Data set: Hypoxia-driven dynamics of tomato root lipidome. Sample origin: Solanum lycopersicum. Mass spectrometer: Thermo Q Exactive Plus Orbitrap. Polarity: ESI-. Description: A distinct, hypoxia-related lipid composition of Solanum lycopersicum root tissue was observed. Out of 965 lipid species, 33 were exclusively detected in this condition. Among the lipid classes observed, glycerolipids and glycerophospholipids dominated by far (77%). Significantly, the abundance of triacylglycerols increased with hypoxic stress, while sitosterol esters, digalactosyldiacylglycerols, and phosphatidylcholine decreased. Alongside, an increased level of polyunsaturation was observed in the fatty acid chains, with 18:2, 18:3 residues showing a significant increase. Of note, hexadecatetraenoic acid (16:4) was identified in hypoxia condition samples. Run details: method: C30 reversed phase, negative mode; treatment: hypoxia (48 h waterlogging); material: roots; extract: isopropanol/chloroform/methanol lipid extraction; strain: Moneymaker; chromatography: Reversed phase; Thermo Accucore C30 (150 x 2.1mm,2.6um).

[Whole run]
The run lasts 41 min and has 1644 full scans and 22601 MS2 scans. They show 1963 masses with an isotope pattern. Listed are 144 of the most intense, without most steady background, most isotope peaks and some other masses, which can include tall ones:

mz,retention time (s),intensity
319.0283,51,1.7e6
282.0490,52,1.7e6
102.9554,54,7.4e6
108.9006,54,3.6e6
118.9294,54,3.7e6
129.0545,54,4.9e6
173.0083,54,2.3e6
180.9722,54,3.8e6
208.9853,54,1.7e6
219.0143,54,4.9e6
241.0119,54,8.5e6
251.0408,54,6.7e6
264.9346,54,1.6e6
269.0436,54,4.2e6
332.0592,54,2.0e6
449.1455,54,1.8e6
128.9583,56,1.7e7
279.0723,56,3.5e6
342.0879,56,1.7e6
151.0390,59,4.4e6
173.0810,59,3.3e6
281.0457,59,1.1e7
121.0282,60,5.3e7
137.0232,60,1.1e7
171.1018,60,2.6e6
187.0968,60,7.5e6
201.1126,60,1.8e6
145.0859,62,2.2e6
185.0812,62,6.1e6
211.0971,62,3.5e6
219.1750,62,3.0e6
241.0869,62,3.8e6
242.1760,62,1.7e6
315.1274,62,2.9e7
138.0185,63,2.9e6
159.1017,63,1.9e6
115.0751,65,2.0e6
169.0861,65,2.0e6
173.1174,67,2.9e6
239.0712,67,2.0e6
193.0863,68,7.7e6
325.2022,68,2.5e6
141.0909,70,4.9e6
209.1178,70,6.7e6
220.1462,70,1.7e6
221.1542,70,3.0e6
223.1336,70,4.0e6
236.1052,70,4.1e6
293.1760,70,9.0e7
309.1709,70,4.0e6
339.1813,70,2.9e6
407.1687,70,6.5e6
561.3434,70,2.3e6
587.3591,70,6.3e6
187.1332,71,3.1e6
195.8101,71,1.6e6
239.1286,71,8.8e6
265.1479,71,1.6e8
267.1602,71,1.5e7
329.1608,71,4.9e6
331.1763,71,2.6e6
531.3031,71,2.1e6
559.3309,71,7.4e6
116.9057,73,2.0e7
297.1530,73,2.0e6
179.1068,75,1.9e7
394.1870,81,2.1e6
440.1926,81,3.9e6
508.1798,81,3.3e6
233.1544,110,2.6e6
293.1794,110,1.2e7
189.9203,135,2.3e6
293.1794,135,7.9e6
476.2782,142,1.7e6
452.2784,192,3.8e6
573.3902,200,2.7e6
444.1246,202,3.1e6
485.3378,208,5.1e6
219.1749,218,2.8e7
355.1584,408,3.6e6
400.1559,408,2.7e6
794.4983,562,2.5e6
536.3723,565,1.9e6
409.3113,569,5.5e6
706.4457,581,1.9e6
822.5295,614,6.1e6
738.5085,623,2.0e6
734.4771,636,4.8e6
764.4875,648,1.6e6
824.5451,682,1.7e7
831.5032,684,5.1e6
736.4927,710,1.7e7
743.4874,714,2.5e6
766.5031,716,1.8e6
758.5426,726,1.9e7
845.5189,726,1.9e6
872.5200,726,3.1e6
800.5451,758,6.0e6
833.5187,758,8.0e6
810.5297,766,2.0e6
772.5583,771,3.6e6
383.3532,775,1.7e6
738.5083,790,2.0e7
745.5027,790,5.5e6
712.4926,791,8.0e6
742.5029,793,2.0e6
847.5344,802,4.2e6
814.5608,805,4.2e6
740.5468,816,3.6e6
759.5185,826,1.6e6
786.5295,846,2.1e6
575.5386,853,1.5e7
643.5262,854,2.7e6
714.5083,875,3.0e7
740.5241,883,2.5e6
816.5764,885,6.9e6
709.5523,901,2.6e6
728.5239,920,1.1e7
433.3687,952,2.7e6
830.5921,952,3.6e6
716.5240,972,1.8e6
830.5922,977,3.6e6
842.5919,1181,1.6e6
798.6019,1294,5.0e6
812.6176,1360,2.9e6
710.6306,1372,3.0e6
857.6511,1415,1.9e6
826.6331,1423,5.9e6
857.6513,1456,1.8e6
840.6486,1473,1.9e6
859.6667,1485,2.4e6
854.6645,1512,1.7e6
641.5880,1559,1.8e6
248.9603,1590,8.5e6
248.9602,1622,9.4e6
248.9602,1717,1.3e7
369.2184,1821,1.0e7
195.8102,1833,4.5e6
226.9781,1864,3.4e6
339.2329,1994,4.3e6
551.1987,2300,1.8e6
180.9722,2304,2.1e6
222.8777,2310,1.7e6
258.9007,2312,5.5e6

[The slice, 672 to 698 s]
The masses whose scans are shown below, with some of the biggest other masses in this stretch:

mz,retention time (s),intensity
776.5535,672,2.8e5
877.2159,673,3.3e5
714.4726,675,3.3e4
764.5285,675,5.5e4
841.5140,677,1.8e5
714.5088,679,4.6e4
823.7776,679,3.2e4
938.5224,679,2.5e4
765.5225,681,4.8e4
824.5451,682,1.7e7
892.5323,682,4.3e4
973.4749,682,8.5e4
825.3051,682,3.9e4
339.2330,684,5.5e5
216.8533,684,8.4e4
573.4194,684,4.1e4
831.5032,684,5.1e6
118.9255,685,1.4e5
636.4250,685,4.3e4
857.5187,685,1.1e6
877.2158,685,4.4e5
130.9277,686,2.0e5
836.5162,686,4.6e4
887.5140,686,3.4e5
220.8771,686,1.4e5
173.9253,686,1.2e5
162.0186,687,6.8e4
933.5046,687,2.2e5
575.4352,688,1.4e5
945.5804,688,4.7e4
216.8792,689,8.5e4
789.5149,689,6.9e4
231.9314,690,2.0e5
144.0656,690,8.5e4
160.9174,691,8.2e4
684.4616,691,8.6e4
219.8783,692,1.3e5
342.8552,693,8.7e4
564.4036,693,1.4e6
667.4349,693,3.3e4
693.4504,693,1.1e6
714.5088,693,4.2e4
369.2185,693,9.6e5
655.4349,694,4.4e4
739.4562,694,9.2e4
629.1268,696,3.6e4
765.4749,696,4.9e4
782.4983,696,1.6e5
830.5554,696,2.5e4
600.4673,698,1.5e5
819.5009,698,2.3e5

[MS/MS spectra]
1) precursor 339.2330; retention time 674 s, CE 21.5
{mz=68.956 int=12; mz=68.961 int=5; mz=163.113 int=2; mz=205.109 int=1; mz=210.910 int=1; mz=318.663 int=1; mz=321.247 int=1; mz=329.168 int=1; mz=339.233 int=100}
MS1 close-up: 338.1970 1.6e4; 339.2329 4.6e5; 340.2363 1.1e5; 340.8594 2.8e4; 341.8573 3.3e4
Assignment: Composition C23H31O2-; not identified further. This scan alone may not settle the call.

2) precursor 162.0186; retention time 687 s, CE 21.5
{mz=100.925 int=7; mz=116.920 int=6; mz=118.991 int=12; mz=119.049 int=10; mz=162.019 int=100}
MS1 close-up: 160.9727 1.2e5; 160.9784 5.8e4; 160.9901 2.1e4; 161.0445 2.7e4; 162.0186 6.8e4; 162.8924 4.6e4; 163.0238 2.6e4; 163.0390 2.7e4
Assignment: Likely inorganic or metal-containing ion. This scan alone may not settle the call. Estimated probability 0.78.

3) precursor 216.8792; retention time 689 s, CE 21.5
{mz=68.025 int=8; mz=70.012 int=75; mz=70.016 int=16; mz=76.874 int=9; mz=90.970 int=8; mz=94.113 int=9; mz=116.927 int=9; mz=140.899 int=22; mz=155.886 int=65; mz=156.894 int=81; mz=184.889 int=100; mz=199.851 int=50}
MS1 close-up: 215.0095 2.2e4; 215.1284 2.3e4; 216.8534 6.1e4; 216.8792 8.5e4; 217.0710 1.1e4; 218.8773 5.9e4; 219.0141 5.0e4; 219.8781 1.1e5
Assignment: Likely inorganic or metal-containing ion. Estimated probability 0.80.

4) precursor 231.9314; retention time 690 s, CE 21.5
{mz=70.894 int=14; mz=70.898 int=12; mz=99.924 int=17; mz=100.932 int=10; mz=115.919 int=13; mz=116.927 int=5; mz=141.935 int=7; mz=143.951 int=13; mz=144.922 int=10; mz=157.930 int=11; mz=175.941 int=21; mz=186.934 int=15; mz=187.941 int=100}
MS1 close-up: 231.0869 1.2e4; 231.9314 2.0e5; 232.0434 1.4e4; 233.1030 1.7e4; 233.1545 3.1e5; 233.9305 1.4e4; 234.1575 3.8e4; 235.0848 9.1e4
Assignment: Likely inorganic or metal-containing ion. Estimated probability 0.80.

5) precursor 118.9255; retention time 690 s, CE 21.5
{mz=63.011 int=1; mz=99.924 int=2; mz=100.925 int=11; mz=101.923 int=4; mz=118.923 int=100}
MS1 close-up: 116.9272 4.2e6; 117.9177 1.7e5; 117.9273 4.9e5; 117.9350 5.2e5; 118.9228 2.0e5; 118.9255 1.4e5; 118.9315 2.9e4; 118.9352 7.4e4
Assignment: Likely inorganic or metal-containing ion. Estimated probability 0.80. The spectrum may be mixed.

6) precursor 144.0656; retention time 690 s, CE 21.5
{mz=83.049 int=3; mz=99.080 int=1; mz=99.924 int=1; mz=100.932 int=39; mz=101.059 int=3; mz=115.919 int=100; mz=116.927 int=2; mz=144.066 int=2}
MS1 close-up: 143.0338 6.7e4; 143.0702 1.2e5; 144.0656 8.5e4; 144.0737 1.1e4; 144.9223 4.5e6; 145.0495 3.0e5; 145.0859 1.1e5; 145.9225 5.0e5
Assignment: Likely inorganic or metal-containing ion. Estimated probability 0.80.

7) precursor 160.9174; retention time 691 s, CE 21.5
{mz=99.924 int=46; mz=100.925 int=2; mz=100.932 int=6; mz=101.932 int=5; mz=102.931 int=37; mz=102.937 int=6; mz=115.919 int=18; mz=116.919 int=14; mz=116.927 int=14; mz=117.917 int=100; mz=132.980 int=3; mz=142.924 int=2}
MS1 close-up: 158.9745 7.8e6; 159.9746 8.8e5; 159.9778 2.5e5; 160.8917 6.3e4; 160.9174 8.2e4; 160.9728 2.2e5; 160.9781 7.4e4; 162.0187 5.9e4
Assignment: Likely inorganic or metal-containing ion. Estimated probability 0.80. The spectrum may be mixed.

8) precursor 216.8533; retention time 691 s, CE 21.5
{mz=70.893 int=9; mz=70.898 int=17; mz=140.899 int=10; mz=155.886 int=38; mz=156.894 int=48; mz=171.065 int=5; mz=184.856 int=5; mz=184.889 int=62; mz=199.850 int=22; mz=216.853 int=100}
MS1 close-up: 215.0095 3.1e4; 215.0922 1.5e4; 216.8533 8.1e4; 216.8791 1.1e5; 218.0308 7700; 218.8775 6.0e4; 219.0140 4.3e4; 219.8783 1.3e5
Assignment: Likely inorganic or metal-containing ion. Estimated probability 0.80. The spectrum may be mixed.

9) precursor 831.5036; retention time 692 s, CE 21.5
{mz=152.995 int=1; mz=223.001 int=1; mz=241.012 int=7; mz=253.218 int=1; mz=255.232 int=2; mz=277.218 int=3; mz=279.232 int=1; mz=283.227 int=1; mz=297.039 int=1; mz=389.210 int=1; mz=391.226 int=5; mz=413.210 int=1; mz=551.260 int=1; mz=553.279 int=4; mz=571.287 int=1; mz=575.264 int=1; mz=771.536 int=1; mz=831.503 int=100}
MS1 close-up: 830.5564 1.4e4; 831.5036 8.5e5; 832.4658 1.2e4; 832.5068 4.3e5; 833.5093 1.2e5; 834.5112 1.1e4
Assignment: PI 16:0_18:3, C43H77O13P, [M-H]-; phosphatidylinositol by its class-specific fragments.
Annotated peaks:
- 152.995 C3H6O5P-
- 223.001 C6H8O7P-
- 241.012 C6H10O8P-
- 253.218 C16H29O2-
- 255.232 C16H31O2-
- 277.218 C18H29O2-
- 279.232 C18H31O2-
- 283.227 C17H31O3-
- 297.039 C9H14O9P-
- 389.210 C19H34O6P-
- 391.226 C19H36O6P-
- 413.210 C21H34O6P-
- 553.279 C25H46O11P-
- 571.287 C25H48O12P-
- 575.264 C27H44O11P-
- 831.503 precursor

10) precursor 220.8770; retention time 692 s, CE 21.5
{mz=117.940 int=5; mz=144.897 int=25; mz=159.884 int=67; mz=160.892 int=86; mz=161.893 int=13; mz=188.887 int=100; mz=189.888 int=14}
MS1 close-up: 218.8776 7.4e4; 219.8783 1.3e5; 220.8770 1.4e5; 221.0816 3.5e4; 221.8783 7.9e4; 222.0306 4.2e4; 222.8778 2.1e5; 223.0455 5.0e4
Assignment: Likely inorganic or metal-containing ion. Estimated probability 0.80.

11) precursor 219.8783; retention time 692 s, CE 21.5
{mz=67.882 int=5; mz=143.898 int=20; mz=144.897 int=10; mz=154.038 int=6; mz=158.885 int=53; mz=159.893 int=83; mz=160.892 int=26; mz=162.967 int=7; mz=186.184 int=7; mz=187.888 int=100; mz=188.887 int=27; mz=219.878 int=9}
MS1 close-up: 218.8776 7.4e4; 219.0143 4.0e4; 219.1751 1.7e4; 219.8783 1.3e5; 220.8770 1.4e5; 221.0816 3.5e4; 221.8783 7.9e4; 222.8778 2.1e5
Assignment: Likely inorganic or metal-containing ion. Estimated probability 0.80.

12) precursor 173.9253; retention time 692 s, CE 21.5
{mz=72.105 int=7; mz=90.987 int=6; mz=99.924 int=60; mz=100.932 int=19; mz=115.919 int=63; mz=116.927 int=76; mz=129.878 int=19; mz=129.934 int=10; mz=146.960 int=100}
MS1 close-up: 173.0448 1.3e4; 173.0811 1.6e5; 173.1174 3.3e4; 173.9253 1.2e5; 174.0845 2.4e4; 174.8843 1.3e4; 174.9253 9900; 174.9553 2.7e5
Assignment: Likely inorganic or metal-containing ion. Estimated probability 0.80.

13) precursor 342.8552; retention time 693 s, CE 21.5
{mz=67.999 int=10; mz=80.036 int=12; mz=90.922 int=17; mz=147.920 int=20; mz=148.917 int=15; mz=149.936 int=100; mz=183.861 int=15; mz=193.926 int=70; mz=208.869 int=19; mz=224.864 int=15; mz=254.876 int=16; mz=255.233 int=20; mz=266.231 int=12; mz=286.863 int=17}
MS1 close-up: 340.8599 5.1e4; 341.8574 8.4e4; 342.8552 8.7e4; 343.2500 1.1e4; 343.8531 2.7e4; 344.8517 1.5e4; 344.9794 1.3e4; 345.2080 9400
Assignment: Likely inorganic or metal-containing ion. Estimated probability 0.80.

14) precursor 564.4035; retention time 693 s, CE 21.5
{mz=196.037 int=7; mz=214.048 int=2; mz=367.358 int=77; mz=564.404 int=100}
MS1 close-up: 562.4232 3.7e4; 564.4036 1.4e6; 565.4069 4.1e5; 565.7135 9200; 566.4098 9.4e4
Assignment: A weak lead: LPE 24:0, C29H60NO7P, [M-H]-. Estimated probability 0.60.
Annotated peaks:
- 196.037 C5H11NO5P-
- 367.358 C24H47O2-
- 564.404 precursor

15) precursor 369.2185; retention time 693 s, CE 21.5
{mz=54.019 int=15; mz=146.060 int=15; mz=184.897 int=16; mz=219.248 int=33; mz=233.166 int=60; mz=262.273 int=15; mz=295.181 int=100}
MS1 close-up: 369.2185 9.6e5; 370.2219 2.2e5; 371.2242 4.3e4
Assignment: Best ion formula, uncertain: C22H29N2O3-. This scan alone may not settle the call. Estimated probability 0.82.
Annotated peaks:
- 233.166 C14H21N2O-
- 295.181 C19H23N2O- (loss of C3H6O2)

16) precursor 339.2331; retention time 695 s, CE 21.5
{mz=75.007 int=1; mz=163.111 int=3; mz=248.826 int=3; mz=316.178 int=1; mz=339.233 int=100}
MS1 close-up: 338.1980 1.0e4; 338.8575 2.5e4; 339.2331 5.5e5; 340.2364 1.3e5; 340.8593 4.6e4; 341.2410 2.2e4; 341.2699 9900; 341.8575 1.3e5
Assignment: Composition C23H31O2-; not identified further.

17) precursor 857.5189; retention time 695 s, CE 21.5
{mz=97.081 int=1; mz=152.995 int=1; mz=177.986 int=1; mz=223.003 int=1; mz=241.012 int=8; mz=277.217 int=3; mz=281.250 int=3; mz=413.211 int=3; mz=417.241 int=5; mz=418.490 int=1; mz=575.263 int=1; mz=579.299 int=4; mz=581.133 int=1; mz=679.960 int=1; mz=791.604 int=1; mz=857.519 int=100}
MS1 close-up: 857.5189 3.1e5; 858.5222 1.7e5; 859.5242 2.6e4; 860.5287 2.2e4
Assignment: The fragments point to phosphatidylinositol: PI 18:1_18:3, C45H79O13P, [M-H]-.
Annotated peaks:
- 152.995 C3H6O5P-
- 241.012 C6H10O8P-
- 277.217 C18H29O2-
- 281.250 C18H33O2-
- 413.211 C21H34O6P-
- 417.241 C21H38O6P-
- 575.263 C27H44O11P-
- 857.519 precursor

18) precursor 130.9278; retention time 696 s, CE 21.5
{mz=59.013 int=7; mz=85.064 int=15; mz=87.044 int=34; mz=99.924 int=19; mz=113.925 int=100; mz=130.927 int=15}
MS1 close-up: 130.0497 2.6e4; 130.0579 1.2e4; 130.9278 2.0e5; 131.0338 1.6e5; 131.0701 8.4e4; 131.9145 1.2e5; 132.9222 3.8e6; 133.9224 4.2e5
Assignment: Likely inorganic or metal-containing ion. Estimated probability 0.80. The spectrum may be mixed.

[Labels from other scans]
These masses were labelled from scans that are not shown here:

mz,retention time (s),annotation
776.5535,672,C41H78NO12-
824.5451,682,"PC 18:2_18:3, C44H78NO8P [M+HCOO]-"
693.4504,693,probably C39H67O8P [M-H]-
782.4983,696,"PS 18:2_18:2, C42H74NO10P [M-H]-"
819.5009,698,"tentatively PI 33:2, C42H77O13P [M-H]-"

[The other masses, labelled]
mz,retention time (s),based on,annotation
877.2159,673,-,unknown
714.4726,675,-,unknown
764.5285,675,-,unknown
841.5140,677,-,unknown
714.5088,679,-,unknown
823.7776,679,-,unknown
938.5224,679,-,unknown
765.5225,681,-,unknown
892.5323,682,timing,probably [M+HCOO+HCOONa]- of the molecule that gives 824.5451 (PC 18:2_18:3)
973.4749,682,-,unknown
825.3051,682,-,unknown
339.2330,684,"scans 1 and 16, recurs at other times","probably C23H31O2- (perhaps background, or a peak's tail)"
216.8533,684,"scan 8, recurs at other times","probably an inorganic or metal-containing ion (perhaps background, or a peak's tail)"
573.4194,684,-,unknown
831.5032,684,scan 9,"PI 16:0_18:3, C43H77O13P [M-H]-"
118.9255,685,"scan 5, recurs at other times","probably an inorganic or metal-containing ion (perhaps background, or a peak's tail)"
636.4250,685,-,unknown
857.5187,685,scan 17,"PI 18:1_18:3, C45H79O13P [M-H]-"
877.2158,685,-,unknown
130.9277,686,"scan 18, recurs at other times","probably an inorganic or metal-containing ion (perhaps background, or a peak's tail)"
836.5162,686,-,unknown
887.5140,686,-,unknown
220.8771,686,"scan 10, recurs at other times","probably an inorganic or metal-containing ion (perhaps background, or a peak's tail)"
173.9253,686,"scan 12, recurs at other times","probably an inorganic or metal-containing ion (perhaps background, or a peak's tail)"
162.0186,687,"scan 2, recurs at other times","probably an inorganic or metal-containing ion (perhaps background, or a peak's tail)"
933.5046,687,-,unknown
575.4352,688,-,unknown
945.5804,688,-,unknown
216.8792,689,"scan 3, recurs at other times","probably an inorganic or metal-containing ion (perhaps background, or a peak's tail)"
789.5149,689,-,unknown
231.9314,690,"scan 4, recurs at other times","probably an inorganic or metal-containing ion (perhaps background, or a peak's tail)"
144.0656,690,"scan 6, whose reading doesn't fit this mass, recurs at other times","unknown (perhaps background, or a peak's tail)"
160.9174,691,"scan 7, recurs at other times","probably an inorganic or metal-containing ion (perhaps background, or a peak's tail)"
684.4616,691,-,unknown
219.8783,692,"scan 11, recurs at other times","probably an inorganic or metal-containing ion (perhaps background, or a peak's tail)"
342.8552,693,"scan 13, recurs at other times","probably an inorganic or metal-containing ion (perhaps background, or a peak's tail)"
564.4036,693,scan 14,"tentatively LPE 24:0, C29H60NO7P [M-H]-"
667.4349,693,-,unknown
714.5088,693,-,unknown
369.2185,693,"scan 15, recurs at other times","tentatively C22H29N2O3- (perhaps background, or a peak's tail)"
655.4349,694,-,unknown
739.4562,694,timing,probably [M+HCOO]- of the molecule that gives 693.4504 (C39H67O8P)
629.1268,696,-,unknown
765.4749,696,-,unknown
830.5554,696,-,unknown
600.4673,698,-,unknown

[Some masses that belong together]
- At 682 s, 2 masses probably come from one molecule, PC 18:2_18:3 (C44H78NO8P): 824.5451 [M+HCOO]- and 892.5323 [M+HCOO+HCOONa]-.
- At 693 s, 2 masses probably come from one molecule, C39H67O8P: 693.4504 [M-H]- and 739.4562 [M+HCOO]-.